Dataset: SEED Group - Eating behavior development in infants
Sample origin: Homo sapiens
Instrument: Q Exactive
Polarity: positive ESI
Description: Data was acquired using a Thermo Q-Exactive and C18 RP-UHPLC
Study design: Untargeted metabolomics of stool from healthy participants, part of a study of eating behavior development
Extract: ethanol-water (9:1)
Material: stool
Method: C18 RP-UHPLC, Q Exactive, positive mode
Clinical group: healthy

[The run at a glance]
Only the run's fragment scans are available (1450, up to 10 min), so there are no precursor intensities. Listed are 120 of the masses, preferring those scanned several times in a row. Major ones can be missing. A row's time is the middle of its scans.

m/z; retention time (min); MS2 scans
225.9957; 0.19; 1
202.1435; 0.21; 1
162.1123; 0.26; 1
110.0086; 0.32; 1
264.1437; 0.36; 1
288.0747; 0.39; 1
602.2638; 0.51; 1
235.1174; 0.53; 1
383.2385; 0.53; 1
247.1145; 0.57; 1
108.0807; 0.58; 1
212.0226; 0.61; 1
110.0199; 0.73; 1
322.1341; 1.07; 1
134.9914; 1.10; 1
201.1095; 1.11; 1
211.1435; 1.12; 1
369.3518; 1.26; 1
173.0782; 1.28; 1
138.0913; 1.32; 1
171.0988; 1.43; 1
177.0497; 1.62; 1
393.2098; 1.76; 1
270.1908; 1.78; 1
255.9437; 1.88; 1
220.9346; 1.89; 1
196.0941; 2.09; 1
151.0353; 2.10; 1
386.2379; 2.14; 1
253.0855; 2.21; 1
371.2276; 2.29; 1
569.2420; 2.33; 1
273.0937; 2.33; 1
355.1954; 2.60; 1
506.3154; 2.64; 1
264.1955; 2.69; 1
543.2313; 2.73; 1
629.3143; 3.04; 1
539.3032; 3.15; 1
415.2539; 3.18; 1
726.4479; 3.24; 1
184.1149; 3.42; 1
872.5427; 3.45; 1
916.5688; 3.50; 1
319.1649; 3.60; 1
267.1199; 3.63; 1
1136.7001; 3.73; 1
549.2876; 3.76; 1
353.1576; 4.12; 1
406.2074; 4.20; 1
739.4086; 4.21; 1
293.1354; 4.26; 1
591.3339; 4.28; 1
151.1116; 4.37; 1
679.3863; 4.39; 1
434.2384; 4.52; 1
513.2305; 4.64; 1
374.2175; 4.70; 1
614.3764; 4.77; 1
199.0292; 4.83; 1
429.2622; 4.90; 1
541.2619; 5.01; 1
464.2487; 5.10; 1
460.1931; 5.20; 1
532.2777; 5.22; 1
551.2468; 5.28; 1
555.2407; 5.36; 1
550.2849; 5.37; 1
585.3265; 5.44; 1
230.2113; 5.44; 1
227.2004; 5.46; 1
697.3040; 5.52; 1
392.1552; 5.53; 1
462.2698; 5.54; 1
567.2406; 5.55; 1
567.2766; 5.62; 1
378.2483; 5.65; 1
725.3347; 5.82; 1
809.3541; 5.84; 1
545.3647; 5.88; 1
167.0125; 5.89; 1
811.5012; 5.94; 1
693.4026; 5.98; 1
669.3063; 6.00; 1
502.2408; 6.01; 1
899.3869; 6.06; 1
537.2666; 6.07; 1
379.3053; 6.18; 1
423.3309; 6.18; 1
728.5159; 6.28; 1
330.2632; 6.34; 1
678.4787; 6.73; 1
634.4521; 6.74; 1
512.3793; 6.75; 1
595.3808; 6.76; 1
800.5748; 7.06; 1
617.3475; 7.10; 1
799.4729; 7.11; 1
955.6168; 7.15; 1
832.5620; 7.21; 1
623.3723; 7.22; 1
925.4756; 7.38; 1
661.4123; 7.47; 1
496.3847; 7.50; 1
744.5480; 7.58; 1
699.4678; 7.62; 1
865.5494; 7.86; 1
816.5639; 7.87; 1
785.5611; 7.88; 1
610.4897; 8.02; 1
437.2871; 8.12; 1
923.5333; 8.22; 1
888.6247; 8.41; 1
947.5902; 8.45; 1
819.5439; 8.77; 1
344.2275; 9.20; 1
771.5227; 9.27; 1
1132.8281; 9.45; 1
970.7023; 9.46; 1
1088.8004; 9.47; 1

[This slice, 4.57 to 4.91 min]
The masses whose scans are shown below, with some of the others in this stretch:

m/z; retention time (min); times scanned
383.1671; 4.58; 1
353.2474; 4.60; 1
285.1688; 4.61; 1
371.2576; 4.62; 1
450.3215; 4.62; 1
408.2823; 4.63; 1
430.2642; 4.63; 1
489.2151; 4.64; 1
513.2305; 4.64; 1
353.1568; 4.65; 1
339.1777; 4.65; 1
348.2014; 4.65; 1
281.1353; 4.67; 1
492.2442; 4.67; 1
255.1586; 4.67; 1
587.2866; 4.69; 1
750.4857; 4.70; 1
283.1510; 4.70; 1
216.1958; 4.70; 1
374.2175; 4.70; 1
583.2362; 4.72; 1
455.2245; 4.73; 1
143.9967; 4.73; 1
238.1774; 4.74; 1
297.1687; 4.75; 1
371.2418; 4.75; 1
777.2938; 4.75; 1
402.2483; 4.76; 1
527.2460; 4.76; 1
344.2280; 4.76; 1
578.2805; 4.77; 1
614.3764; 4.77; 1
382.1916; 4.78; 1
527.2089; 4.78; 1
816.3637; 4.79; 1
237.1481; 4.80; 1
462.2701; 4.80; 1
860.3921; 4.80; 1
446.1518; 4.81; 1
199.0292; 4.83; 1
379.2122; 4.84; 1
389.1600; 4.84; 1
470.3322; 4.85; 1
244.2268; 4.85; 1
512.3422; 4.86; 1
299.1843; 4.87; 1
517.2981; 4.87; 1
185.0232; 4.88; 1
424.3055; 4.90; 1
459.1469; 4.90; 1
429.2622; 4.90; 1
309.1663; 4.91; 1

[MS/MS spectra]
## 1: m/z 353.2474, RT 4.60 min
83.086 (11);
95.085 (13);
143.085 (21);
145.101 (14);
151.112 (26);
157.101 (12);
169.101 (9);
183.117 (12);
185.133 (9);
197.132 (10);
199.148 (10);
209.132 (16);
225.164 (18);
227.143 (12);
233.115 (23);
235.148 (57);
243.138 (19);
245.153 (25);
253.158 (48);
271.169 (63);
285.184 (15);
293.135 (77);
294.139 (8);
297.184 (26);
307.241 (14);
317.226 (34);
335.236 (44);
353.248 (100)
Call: Composition C24H33O2+; not identified further. Confidence 0.99. Class: Steroids and steroid derivatives.
Annotated peaks:
- 353.248 precursor
- 335.236 C24H31O+ (H2O lost)
- 317.226 C24H29+ (2 H2O lost)
- 307.241 C23H31+ (CH2O2 lost)
- 297.184 C20H25O2+ (C4H8 lost)
- 285.184 C19H25O2+ (C5H8 lost)
- 271.169 C18H23O2+ (C6H10 lost)
- 253.158 C18H21O+
- 245.153 C16H21O2+
- 243.138 C16H19O2+
- 235.148 C18H19+
- 227.143 C16H19O+
- 225.164 C17H21+
- 209.132 C16H17+
- 199.148 C15H19+
- 197.132 C15H17+
- 185.133 C14H17+
- 183.117 C14H15+
- 169.101 C13H13+
- 157.101 C12H13+
- 151.112 C10H15O+
- 145.101 C11H13+
- 143.085 C11H11+
- 95.085 C7H11+
- 83.086 C6H11+

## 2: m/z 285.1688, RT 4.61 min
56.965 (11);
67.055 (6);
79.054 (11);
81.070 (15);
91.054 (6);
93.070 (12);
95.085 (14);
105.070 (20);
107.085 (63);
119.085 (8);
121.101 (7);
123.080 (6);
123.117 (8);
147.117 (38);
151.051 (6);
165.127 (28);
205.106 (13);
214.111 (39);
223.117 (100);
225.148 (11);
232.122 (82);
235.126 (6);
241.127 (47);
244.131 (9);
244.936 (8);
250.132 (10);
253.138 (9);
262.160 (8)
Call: Ion C15H25O5+, likely [M+H]+ of C15H24O5; structure open. Much of the strong signal is not assigned to this ion.

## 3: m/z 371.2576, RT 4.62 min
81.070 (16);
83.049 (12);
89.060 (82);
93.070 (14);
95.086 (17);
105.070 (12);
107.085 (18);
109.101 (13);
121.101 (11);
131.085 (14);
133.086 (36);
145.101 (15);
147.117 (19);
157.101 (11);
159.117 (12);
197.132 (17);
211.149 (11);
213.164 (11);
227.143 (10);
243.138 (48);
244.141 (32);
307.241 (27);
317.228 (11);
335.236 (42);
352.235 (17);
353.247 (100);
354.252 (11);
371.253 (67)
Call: Neutral losses: H2O to 353.247, 2 H2O to 335.236, CH2O2 + H2O to 307.241. By mass alone: 159.117 C12H15+, 157.101 C12H13+, 147.117 C11H15+, 145.101 C11H13+, 131.085 C10H11+, 121.101 C9H13+, 109.101 C8H13+, 107.085 C8H11+, 105.070 C8H9+, 95.086 C7H11+, 93.070 C7H9+, 89.060 C4H9O2+, 83.049 C5H7O+, 81.070 C6H9+. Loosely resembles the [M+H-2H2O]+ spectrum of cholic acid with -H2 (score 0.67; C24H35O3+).

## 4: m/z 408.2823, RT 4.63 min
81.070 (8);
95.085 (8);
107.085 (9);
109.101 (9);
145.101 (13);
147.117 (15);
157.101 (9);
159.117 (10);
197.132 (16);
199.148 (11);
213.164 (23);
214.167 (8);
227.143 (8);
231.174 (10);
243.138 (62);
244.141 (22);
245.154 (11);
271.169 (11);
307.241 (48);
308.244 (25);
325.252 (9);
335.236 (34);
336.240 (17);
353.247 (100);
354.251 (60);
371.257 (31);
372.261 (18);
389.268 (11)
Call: Ion C24H39O5+, likely [M+H]+ of C24H38O5; structure open. Confidence 0.76. Class: Steroids and steroid derivatives. The selected precursor is its M+1 isotope peak.

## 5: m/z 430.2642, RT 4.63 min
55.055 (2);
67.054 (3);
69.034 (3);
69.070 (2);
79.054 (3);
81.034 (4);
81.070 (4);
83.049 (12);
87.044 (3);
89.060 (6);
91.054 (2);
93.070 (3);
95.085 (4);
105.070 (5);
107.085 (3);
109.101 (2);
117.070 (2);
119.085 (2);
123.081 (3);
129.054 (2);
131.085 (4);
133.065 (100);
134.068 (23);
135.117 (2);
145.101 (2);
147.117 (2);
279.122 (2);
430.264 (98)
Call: By mass alone: 89.060 C4H9O2+, 83.049 C5H7O+. Candidate ion formulas, none certain: C18H40NO10+ 0.43.

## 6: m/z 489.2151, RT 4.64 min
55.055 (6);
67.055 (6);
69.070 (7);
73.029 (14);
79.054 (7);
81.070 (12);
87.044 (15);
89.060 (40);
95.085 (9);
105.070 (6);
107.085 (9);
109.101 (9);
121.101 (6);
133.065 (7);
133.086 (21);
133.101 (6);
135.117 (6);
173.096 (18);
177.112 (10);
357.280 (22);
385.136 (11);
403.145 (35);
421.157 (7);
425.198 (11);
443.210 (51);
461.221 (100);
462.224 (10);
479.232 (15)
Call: Neutral losses: CO to 461.221, CH2O2 to 443.210. By mass alone: 135.117 C10H15+, 121.101 C9H13+, 109.101 C8H13+, 107.085 C8H11+, 105.070 C8H9+, 95.085 C7H11+, 89.060 C4H9O2+, 87.044 C4H7O2+, 81.070 C6H9+, 79.054 C6H7+, 73.029 C3H5O2+, 69.070 C5H9+, 67.055 C5H7+, 55.055 C4H7+.

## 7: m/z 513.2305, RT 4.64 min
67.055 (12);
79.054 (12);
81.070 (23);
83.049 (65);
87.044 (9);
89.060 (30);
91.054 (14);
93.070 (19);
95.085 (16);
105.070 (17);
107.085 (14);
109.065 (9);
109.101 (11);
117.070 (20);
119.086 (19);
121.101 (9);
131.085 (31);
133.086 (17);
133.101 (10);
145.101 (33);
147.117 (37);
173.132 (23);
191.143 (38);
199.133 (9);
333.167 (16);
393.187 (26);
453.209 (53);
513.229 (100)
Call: Ion C23H38NaO11+, likely [M+Na]+ of C23H38O11; structure open. This ion alone may not settle the call. Confidence 0.79.
Annotated peaks:
- 513.229 precursor
- 453.209 C21H34NaO9+ (C2H4O2 lost)
- 393.187 C19H30NaO7+
- 333.167 C17H26NaO5+
- 199.133 C11H19O3+
- 191.143 C13H19O+
- 173.132 C13H17+
- 147.117 C11H15+
- 145.101 C11H13+
- 131.085 C10H11+
- 121.101 C9H13+
- 119.086 C9H11+
- 117.070 C9H9+
- 109.101 C8H13+
- 109.065 C7H9O+
- 107.085 C8H11+
- 105.070 C8H9+
- 95.085 C7H11+
- 93.070 C7H9+
- 91.054 C7H7+
- 89.060 C4H9O2+
- 87.044 C4H7O2+
- 83.049 C5H7O+
- 81.070 C6H9+
- 79.054 C6H7+
- 67.055 C5H7+

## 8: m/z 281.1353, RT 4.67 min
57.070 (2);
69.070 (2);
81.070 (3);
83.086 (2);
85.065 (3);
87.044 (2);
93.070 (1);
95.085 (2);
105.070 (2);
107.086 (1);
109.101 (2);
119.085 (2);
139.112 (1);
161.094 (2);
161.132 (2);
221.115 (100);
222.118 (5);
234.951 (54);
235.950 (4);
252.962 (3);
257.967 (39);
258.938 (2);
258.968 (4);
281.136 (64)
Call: Likely metal adduct ion. Confidence 0.56.

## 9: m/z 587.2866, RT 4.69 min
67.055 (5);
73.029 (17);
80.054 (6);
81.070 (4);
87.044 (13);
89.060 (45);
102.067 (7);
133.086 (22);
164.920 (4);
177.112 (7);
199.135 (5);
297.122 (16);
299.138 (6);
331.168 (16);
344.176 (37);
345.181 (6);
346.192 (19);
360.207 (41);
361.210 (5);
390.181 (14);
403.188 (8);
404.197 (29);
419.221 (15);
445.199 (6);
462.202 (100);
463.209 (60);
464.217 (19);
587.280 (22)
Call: Ion C33H39N4O6+, likely [M+H]+ of C33H38N4O6; structure open. Confidence 0.87. Class: Tetrapyrroles and derivatives.
Annotated peaks:
- 587.280 precursor
- 464.217 C26H30N3O5+
- 463.209 C26H29N3O5+•
- 462.202 C26H28N3O5+
- 419.221 C27H31O4+
- 404.197 C24H26N3O3+
- 390.181 C23H24N3O3+
- 360.207 C23H26N3O+
- 346.192 C22H24N3O+
- 344.176 C22H22N3O+
- 331.168 C23H23O2+
- 299.138 C17H19N2O3+
- 297.122 C17H17N2O3+
- 87.044 C4H7O2+
- 81.070 C6H9+
- 73.029 C3H5O2+
- 67.055 C5H7+
Ranked candidates for C33H38N4O6 [M+H]+:
- C=CC1=C(C)C(=O)NC1=CC1=NC(=Cc2[nH]c(CC3NC(=O)C(CC)=C3C)c(C)c2CCC(=O)O)C(CCC(=O)O)=C1C (in silico) (0.12)
- other (0.88)

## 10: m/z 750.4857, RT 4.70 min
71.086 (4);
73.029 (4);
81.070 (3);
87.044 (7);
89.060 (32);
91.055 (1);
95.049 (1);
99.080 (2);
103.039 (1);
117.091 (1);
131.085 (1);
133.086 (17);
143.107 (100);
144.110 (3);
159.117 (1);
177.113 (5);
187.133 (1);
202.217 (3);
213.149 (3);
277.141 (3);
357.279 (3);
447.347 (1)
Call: Ion C34H72NO16+, likely [M+NH4]+ of C34H68O16; structure open. Confidence 0.88.
Annotated peaks:
- 177.113 C8H17O4+
- 143.107 C8H15O2+
- 89.060 C4H9O2+
- 87.044 C4H7O2+
- 71.086 C5H11+
Ranked candidates for C34H68O16 [M+NH4]+:
- CCCCCC(=O)OCCOCCOCCOCCOCCOCCOCCOCCOCCOCCOCCOCCOCCOCCO (in silico) (0.20)
- other (0.80)

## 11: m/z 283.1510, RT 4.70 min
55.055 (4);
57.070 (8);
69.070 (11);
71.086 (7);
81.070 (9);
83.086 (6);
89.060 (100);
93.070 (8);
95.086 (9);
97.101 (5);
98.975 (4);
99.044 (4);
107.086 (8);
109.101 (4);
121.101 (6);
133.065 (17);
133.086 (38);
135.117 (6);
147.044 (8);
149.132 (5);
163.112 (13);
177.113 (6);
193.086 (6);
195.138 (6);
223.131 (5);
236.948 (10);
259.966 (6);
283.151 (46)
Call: Tentative composition C13H24NaO5+. This spectrum alone may not be enough to confirm it. Confidence 0.56.
Annotated peaks:
- 283.151 precursor
- 223.131 C11H20NaO3+ (C2H4O2 lost)
- 195.138 C12H19O2+
- 177.113 C8H17O4+
- 163.112 C11H15O+
- 149.132 C11H17+
- 135.117 C10H15+
- 133.065 C9H9O+
- 121.101 C9H13+
- 109.101 C8H13+
- 107.086 C8H11+
- 99.044 C5H7O2+
- 97.101 C7H13+
- 95.086 C7H11+
- 93.070 C7H9+
- 89.060 C4H9O2+
- 83.086 C6H11+
- 81.070 C6H9+
- 71.086 C5H11+
- 69.070 C5H9+
- 57.070 C4H9+
- 55.055 C4H7+

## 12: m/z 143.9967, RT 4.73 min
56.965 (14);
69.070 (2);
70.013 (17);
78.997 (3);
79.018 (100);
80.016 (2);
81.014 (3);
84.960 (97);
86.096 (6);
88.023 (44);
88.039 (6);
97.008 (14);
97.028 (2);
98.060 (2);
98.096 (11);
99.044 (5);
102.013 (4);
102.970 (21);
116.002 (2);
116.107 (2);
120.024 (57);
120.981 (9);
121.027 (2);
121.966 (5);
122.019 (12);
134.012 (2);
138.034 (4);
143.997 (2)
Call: By mass alone: 79.018 C5H3O+.

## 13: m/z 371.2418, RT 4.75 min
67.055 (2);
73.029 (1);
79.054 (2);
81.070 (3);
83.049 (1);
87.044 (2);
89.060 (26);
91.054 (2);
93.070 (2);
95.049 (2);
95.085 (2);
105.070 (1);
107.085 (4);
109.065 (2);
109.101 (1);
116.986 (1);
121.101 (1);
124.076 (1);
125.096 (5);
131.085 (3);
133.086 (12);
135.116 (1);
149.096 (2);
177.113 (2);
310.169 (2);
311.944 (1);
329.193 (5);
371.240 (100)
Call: Candidate ion formulas, none certain: C20H35O6+ 0.53. Under C20H35O6+: fragment formulas: 177.113 C8H17O4+, 149.096 C10H13O+, 131.085 C10H11+, 125.096 C8H13O+, 121.101 C9H13+, 109.101 C8H13+, 109.065 C7H9O+, 107.085 C8H11+, 105.070 C8H9+, 95.085 C7H11+, 95.049 C6H7O+, 93.070 C7H9+, 91.054 C7H7+, 89.060 C4H9O2+, 87.044 C4H7O2+, 81.070 C6H9+, 79.054 C6H7+, 73.029 C3H5O2+, 67.055 C5H7+.

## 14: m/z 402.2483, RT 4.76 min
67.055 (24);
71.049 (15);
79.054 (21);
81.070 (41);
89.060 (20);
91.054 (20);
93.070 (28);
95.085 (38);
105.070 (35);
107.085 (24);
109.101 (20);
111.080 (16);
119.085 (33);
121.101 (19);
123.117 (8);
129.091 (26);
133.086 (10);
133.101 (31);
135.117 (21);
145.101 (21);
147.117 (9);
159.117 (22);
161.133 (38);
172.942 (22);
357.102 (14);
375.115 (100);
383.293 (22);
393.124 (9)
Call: Tentative composition C20H36NO7+. This scan alone may not settle the call. Confidence 0.70.
Annotated peaks:
- 161.133 C12H17+
- 159.117 C12H15+
- 147.117 C11H15+
- 145.101 C11H13+
- 135.117 C10H15+
- 129.091 C7H13O2+
- 123.117 C9H15+
- 121.101 C9H13+
- 119.085 C9H11+
- 111.080 C7H11O+
- 109.101 C8H13+
- 107.085 C8H11+
- 105.070 C8H9+
- 95.085 C7H11+
- 93.070 C7H9+
- 91.054 C7H7+
- 89.060 C4H9O2+
- 81.070 C6H9+
- 79.054 C6H7+
- 71.049 C4H7O+
- 67.055 C5H7+

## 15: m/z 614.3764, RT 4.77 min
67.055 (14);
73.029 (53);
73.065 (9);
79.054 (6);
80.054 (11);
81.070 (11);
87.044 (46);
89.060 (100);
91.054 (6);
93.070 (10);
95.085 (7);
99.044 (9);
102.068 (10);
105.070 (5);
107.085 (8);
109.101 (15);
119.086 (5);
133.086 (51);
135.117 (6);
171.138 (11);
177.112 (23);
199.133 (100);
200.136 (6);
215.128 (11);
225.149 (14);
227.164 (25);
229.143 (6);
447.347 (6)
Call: Tentative composition C28H56NO13+. This ion alone may not settle the call. Confidence 0.57.
Annotated peaks:
- 229.143 C12H21O4+
- 227.164 C13H23O3+
- 225.149 C13H21O3+
- 215.128 C11H19O4+
- 199.133 C11H19O3+
- 177.112 C8H17O4+
- 171.138 C10H19O2+
- 135.117 C10H15+
- 119.086 C9H11+
- 109.101 C8H13+
- 107.085 C8H11+
- 105.070 C8H9+
- 99.044 C5H7O2+
- 95.085 C7H11+
- 93.070 C7H9+
- 91.054 C7H7+
- 89.060 C4H9O2+
- 87.044 C4H7O2+
- 81.070 C6H9+
- 79.054 C6H7+
- 73.065 C4H9O+
- 73.029 C3H5O2+
- 67.055 C5H7+

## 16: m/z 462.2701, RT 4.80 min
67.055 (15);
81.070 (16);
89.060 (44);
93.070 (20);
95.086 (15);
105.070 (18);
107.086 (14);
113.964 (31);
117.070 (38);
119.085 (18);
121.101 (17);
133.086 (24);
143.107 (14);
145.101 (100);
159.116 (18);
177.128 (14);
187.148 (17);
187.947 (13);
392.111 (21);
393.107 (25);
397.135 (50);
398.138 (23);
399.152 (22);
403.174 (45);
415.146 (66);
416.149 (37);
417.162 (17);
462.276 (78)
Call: Tentative composition C22H40NO9+. This spectrum alone may not be enough to confirm it. Confidence 0.55.
Annotated peaks:
- 187.148 C14H19+
- 177.128 C12H17O+
- 159.116 C12H15+
- 145.101 C11H13+
- 143.107 C8H15O2+
- 121.101 C9H13+
- 119.085 C9H11+
- 117.070 C9H9+
- 107.086 C8H11+
- 105.070 C8H9+
- 95.086 C7H11+
- 93.070 C7H9+
- 89.060 C4H9O2+
- 81.070 C6H9+
- 67.055 C5H7+

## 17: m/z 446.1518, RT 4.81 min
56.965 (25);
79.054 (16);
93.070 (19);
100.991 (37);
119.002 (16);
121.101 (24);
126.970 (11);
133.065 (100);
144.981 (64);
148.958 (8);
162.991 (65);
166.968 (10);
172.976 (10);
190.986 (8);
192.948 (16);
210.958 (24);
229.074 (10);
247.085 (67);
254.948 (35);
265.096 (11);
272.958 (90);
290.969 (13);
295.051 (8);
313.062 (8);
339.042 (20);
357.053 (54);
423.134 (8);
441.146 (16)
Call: By mass alone: 121.101 C9H13+, 93.070 C7H9+, 79.054 C6H7+.

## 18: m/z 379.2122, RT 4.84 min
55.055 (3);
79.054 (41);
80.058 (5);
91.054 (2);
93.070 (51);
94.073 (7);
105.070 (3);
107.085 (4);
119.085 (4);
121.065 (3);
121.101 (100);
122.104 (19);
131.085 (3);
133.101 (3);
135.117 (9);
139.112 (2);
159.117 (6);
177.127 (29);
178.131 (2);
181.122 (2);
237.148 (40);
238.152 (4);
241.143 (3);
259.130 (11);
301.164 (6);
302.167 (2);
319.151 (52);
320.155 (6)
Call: By mass alone: 159.117 C12H15+, 135.117 C10H15+, 121.101 C9H13+, 93.070 C7H9+, 79.054 C6H7+.

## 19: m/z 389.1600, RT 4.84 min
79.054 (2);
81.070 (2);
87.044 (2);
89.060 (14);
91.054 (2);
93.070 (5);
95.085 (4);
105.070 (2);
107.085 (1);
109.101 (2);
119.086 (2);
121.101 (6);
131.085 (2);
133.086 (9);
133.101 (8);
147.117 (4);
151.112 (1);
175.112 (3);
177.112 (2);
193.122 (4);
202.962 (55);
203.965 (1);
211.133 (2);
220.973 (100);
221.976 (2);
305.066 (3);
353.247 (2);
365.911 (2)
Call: Tentative composition C16H30NaO7S+. Confidence 0.56.
Annotated peaks:
- 220.973 C4H6NaO7S+
- 202.962 C4H4NaO6S+
- 193.122 C12H17O2+
- 147.117 C11H15+
- 121.101 C9H13+
- 93.070 C7H9+
- 89.060 C4H9O2+
Ranked candidates for C16H30O7S [M+Na]+:
- 1,4-di(hexan-2-yloxy)-1,4-dioxobutane-2-sulfonic acid, CCCCC(C)OC(=O)CC(C(=O)OC(C)CCCC)S(=O)(=O)O (0.10)
- CC(C)CC(C)OC(=O)CC(C(=O)OC(C)CC(C)C)S(=O)(=O)O (0.05)
- other (0.85)

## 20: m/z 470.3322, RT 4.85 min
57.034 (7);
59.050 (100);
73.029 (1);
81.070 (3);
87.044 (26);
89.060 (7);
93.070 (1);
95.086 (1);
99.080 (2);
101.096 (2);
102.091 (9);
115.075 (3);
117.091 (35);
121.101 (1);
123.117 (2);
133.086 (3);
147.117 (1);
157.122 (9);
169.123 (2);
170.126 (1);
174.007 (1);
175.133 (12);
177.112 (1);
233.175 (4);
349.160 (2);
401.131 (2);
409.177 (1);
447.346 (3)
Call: Tentative composition C22H48NO9+. Confidence 0.72.
Annotated peaks:
- 175.133 C9H19O3+
- 157.122 C9H17O2+
- 117.091 C6H13O2+
- 89.060 C4H9O2+
- 87.044 C4H7O2+
- 59.050 C3H7O+
- 57.034 C3H5O+

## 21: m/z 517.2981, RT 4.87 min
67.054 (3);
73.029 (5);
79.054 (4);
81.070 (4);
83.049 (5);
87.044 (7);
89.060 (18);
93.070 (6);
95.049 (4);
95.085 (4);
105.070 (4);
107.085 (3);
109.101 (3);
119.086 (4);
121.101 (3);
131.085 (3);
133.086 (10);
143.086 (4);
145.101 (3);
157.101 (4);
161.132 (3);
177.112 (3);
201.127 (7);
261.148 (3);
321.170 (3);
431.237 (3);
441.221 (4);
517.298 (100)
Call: Ion C24H46NaO10+, likely [M+Na]+ of C24H46O10; structure open. This ion alone may not settle the call. Confidence 0.85.
Annotated peaks:
- 517.298 precursor
- 261.148 C16H21O3+
- 201.127 C14H17O+
- 177.112 C8H17O4+
- 161.132 C12H17+
- 157.101 C12H13+
- 145.101 C11H13+
- 143.086 C11H11+
- 131.085 C10H11+
- 121.101 C9H13+
- 119.086 C9H11+
- 109.101 C8H13+
- 107.085 C8H11+
- 105.070 C8H9+
- 95.085 C7H11+
- 95.049 C6H7O+
- 93.070 C7H9+
- 89.060 C4H9O2+
- 87.044 C4H7O2+
- 83.049 C5H7O+
- 81.070 C6H9+
- 79.054 C6H7+
- 73.029 C3H5O2+
- 67.054 C5H7+

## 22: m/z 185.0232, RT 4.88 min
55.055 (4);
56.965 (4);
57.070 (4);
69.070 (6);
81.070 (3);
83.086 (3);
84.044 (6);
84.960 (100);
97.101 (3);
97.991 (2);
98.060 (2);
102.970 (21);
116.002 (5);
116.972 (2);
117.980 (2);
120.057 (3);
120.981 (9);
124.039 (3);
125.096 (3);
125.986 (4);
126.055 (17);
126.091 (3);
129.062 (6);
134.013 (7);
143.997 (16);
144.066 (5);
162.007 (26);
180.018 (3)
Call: Probably not a sample metabolite as such: calcium adduct ion, CaC5H9N2O3+. Confidence 0.68.

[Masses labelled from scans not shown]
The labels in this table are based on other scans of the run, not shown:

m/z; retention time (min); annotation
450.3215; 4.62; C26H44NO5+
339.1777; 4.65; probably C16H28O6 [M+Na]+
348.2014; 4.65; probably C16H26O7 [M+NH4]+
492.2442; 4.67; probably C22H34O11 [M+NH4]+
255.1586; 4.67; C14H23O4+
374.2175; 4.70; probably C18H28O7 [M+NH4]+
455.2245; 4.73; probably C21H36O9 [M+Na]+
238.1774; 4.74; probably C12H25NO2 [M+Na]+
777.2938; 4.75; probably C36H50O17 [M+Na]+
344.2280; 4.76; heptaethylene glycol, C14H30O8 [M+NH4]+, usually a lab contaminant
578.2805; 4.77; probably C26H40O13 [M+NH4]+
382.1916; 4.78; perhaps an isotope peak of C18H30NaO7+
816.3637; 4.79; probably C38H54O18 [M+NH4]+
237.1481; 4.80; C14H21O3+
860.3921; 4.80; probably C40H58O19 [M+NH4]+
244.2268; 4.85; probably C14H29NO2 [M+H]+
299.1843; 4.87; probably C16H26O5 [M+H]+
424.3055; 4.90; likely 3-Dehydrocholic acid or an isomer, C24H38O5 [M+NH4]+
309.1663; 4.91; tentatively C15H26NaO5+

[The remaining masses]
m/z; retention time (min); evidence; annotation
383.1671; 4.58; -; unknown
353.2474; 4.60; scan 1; C24H33O2+
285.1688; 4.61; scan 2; probably C15H24O5 [M+H]+ (the spectrum may be mixed)
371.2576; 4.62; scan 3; unknown
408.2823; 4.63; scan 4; perhaps an isotope peak of C24H39O5+
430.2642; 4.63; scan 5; unknown
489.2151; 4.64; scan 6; unknown
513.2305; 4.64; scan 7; probably C23H38O11 [M+Na]+
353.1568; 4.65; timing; probably [M+Na]+ of the molecule that gives 348.2014 (C16H26O7)
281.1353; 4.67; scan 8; probably a metal adduct ion
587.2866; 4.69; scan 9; probably C33H38N4O6 [M+H]+
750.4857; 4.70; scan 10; probably C34H68O16 [M+NH4]+
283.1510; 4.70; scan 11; tentatively C13H24NaO5+
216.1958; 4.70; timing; probably [M+H]+ of the molecule that gives 238.1774 (C12H25NO2)
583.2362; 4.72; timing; probably [M+Na]+ of the molecule that gives 578.2805 (C26H40O13)
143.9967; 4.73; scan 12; unknown
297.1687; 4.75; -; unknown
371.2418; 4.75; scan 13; unknown
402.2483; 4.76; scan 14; tentatively C20H36NO7+
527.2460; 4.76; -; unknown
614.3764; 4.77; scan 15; tentatively C28H56NO13+
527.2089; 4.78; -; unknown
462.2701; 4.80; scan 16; tentatively C22H40NO9+
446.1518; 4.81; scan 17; unknown
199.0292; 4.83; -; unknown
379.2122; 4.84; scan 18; unknown
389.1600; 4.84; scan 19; tentatively C16H30NaO7S+
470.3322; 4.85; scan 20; tentatively C22H48NO9+
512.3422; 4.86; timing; probably [M+NH4]+ of the molecule that gives 517.2981 (C24H46O10)
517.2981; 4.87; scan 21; probably C24H46O10 [M+Na]+
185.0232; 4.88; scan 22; probably a calcium adduct ion
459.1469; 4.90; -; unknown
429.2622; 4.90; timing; probably [M+Na]+ of the molecule that gives 424.3055 (likely 3-Dehydrocholic acid or an isomer)

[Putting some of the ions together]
- At 4.65 min, 2 masses probably come from one molecule, C16H26O7: 348.2014 [M+NH4]+ and 353.1568 [M+Na]+.
- At 4.74 min, 2 masses probably come from one molecule, C12H25NO2: 238.1774 [M+Na]+ and 216.1958 [M+H]+.
- At 4.77 min, 2 masses probably come from one molecule, C26H40O13: 578.2805 [M+NH4]+ and 583.2362 [M+Na]+.
- At 4.87 min, 2 masses probably come from one molecule, C24H46O10: 517.2981 [M+Na]+ and 512.3422 [M+NH4]+.
- At 4.90 min, 2 masses probably come from one molecule, likely 3-Dehydrocholic acid or an isomer (C24H38O5): 424.3055 [M+NH4]+ and 429.2622 [M+Na]+.